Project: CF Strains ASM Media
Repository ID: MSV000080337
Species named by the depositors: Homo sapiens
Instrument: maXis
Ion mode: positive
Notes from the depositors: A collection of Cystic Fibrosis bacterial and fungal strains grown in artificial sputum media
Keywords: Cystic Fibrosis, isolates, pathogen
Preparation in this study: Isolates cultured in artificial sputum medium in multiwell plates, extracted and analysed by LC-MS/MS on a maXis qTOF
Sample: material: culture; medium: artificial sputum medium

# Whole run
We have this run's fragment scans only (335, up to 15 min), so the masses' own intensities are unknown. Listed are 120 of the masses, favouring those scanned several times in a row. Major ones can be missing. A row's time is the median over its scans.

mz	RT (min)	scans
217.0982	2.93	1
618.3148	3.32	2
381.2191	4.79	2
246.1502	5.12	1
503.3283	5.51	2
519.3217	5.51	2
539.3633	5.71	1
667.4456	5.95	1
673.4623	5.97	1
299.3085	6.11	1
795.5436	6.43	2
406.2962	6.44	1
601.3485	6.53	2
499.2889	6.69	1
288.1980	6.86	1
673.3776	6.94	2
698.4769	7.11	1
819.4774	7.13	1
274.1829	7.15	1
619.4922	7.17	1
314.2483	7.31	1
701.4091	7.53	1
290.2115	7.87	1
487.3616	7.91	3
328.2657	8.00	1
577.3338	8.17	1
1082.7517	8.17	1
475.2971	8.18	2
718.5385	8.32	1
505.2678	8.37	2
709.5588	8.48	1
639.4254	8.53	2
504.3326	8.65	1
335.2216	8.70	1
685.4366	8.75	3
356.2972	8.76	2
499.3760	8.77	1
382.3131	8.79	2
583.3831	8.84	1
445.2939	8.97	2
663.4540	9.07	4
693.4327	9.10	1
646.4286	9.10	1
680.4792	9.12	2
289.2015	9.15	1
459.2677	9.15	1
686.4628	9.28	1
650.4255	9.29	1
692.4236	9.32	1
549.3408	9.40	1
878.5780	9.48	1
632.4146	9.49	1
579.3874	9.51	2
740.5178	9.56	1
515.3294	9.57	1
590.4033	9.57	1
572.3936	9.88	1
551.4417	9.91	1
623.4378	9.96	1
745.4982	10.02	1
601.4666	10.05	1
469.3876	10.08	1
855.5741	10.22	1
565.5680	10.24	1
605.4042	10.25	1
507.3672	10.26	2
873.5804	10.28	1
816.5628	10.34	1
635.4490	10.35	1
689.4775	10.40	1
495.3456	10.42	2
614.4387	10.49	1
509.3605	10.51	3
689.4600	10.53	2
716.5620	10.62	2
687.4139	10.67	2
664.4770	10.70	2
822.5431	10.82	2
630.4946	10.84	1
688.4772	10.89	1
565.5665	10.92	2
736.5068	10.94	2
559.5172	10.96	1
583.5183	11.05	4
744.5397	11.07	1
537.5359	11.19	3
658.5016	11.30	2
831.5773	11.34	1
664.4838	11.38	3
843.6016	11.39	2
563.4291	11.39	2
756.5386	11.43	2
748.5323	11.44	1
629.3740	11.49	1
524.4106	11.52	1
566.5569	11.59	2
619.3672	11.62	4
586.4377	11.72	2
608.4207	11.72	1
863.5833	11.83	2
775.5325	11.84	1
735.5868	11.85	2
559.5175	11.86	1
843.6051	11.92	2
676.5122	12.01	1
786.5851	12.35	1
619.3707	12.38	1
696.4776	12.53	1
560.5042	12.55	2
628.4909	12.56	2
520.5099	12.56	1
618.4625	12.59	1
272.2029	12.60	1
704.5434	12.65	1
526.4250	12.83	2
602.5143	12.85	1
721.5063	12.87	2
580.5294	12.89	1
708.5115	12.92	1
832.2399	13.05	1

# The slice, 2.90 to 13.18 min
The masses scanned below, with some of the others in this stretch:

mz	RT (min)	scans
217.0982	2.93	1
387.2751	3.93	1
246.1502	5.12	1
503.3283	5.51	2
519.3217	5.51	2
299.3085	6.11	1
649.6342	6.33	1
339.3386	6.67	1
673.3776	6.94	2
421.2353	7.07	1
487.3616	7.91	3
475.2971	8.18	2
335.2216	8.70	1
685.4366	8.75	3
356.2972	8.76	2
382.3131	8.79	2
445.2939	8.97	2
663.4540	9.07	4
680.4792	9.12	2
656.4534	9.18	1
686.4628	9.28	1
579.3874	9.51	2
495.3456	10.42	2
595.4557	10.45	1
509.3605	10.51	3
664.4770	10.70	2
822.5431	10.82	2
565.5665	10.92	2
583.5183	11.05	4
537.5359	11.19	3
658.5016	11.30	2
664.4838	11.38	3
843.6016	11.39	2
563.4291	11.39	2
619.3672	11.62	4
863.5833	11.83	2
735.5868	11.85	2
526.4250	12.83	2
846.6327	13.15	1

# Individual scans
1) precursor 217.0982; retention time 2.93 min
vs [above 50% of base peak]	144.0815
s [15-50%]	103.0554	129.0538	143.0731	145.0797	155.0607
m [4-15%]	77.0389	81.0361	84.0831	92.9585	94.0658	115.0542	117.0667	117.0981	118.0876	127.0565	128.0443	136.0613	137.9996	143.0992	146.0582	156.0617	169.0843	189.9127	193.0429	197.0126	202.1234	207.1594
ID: Likely formula C12H12N2O2 ([M+H]+, ion C12H13N2O2+).
Fragment ions: 155.0607 = C10H7N2+; 144.0815 = C10H10N+; 117.0667 = C4H9N2O2+; 115.0542 = C9H7+; 103.0554 = C8H7+; 94.0658 = C6H8N+; 77.0389 = C6H5+

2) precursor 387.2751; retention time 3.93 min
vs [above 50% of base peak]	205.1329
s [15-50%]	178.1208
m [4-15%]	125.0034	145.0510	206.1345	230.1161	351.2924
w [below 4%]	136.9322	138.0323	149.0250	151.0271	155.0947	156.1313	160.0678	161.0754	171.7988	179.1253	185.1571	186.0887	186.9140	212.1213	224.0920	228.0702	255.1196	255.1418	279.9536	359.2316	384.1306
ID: Ion formula C20H36N4NaO2+; adduct and structure open.
Fragment ions: 230.1161 = C12H17NNaO2+; 178.1208 = C9H17NNaO+; 145.0510 = C7H5N4+

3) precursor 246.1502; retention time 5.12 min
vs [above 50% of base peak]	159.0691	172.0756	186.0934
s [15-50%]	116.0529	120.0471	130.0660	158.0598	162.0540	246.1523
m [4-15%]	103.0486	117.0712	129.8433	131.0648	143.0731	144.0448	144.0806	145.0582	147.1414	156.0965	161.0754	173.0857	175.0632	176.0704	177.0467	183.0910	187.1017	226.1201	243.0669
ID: Likely formula C15H19NO2 ([M+H]+, ion C15H20NO2+).
Fragment ions: 176.0704 = C10H10NO2+; 172.0756 = C11H10NO+; 162.0540 = C9H8NO2+; 158.0598 = C10H8NO+; 144.0806 = C10H10N+; 144.0448 = C9H6NO+; 130.0660 = C9H8N+; 117.0712 = C9H9+
Chance of each structure for C15H19NO2 [M+H]+: 2-hexyl-1-hydroxyquinolin-4-one, CCCCCCc1cc(=O)c2ccccc2n1O 47%; not listed 53%

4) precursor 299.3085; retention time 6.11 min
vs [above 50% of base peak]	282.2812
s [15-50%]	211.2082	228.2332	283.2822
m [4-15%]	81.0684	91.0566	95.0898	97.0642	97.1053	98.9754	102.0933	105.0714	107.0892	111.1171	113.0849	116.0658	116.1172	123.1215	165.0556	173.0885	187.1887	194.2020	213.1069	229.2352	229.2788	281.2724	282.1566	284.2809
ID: Likely formula C18H38N2O ([M+H]+, ion C18H39N2O+). This scan alone may not settle the call.
Fragment ions: 282.2812 = C18H36NO+; 228.2332 = C14H30NO+; 111.1171 = C8H15+; 97.0642 = C6H9O+
Chance of each structure for C18H38N2O [M+H]+: N-(4-aminobutyl)tetradecanamide, CCCCCCCCCCCCCC(=O)NCCCCN 17%; not listed 83%

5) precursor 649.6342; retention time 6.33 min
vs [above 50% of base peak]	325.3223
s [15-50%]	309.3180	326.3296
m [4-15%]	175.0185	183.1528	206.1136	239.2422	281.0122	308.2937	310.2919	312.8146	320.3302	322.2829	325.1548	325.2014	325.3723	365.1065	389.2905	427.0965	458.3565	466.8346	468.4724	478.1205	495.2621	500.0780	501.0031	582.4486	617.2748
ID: Tentative composition C40H81N4O2+. Another ion of the same compound would help confirm this.
Fragment ions: 325.3223 = C20H41N2O+; 322.2829 = C19H36N3O+; 320.3302 = C22H42N+; 308.2937 = C20H38NO+

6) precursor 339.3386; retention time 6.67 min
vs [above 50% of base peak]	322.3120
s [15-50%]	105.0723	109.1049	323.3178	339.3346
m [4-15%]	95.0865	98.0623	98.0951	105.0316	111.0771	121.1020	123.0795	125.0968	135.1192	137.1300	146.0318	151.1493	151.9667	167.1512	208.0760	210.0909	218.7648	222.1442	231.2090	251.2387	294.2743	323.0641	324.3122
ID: Likely the lipid FA 17:1 amide of putrescine (C21H42N2O, [M+H]+).

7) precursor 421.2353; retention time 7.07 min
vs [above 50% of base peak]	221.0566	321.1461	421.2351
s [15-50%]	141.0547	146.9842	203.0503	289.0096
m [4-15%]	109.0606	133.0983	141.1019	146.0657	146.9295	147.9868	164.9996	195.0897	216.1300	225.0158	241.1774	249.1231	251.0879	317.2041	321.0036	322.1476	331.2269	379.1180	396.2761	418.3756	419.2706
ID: [M+Na]+ of C18H39O7P; best candidate, uncertain: Tri(butoxyethyl)phosphate, CCCCOCCOP(=O)(OCCOCCCC)OCCOCCCC.

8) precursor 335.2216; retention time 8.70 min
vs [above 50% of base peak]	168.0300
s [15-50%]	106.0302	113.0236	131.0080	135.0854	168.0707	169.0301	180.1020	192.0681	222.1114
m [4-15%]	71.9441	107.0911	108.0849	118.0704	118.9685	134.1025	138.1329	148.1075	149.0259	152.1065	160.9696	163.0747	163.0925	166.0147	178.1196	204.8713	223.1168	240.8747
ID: By mass alone: 148.1075 C5H14N3O2+, 113.0236 C5H5O3+. Formula: undetermined. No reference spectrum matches.

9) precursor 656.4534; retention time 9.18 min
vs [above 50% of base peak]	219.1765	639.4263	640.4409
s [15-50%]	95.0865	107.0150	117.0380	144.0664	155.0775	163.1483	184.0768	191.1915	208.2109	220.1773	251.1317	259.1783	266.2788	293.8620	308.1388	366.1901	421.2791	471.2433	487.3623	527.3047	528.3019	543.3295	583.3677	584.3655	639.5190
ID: Mass differences fit NH3 to 639.4263. By mass alone: 163.1483 C12H19+, 95.0865 C7H11+. Formula: undetermined. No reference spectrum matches.

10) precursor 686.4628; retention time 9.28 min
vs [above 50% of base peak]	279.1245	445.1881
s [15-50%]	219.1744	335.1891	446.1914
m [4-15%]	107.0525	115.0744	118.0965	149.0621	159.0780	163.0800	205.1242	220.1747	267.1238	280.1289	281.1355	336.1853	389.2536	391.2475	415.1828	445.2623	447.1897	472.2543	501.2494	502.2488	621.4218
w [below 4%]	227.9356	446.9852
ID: Ion formula C40H64NO8+; adduct and structure open. Class: Benzene and substituted derivatives.
Fragment ions: 501.2494 = C28H37O8+; 445.2623 = C26H37O6+; 445.1881 = C24H29O8+; 391.2475 = C23H35O5+; 389.2536 = C20H37O7+; 279.1245 = C15H19O5+; 267.1238 = C14H19O5+; 219.1744 = C15H23O+; 115.0744 = C6H11O2+

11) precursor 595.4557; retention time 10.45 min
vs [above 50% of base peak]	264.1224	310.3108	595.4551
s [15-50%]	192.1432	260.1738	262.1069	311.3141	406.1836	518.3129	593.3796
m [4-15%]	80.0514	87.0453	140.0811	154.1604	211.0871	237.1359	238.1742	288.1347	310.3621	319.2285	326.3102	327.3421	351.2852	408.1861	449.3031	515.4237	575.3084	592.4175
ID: By mass alone: 154.1604 C10H20N+, 87.0453 C4H7O2+. Formula: undetermined. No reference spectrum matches.

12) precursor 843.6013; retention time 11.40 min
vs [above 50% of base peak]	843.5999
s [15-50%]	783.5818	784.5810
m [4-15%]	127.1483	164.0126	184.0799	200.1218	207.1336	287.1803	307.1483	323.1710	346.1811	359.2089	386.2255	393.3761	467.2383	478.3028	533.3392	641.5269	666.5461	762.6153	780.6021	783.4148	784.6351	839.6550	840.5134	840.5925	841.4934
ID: Mass differences fit C2H4O2 to 783.5818. By mass alone: 127.1483 C9H19+. Formula: undetermined. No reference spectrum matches.

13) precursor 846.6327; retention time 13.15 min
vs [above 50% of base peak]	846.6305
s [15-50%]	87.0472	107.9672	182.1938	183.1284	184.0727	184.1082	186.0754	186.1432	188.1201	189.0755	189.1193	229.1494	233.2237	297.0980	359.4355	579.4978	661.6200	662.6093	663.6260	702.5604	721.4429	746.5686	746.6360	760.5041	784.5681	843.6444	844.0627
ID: [M+H]+ of PC O-42:7, C50H88NO7P (rule-based lipid annotation).
Fragment ions: 846.6305 = C50H89NO7P+ precursor; 784.5681 = C47H79NO6P+; 702.5604 = C43H77NO4P+; 662.6093 = C42H80NO4+; 186.0754 = C8H12NO4+; 184.1082 = C6H19NO3P+; 184.0727 = C5H15NO4P+

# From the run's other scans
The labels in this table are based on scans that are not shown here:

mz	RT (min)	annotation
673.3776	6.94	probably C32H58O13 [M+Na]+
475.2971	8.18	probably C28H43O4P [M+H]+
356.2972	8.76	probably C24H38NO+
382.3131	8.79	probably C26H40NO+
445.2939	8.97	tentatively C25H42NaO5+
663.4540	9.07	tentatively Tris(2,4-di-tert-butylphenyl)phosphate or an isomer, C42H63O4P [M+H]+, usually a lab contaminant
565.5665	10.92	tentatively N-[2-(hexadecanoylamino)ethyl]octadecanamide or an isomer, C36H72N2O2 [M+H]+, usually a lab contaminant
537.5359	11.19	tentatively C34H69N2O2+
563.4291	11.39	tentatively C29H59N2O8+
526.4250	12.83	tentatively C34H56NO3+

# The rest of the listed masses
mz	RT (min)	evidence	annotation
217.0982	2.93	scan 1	probably C12H12N2O2 [M+H]+
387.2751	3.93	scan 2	C20H36N4NaO2+
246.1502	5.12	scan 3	probably C15H19NO2 [M+H]+
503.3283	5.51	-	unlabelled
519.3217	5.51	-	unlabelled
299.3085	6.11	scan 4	probably C18H38N2O [M+H]+
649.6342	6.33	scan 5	tentatively C40H81N4O2+
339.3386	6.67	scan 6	likely FA 17:1 amide of putrescine, C21H42N2O [M+H]+
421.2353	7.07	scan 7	tentatively Tri(butoxyethyl)phosphate, C18H39O7P [M+Na]+, usually a lab contaminant
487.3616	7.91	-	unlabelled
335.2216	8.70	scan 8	unlabelled
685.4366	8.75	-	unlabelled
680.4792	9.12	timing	probably [M+NH4]+ of the molecule that gives 663.4540 (tentatively Tris(2,4-di-tert-butylphenyl)phosphate or an isomer), usually a lab contaminant
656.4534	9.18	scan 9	unlabelled
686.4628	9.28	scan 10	C40H64NO8+
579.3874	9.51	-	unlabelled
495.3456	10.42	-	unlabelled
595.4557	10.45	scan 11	unlabelled
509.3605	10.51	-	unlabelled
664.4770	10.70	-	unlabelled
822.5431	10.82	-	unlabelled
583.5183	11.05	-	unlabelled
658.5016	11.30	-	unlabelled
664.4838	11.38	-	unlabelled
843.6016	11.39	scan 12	unlabelled
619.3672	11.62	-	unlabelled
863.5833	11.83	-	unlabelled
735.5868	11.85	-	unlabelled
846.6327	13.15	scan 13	PC O-42:7, C50H88NO7P [M+H]+

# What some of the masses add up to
- At 9.07 min, 2 masses probably come from one molecule, tentatively Tris(2,4-di-tert-butylphenyl)phosphate or an isomer (C42H63O4P), usually a lab contaminant: 663.4540 [M+H]+ and 680.4792 [M+NH4]+.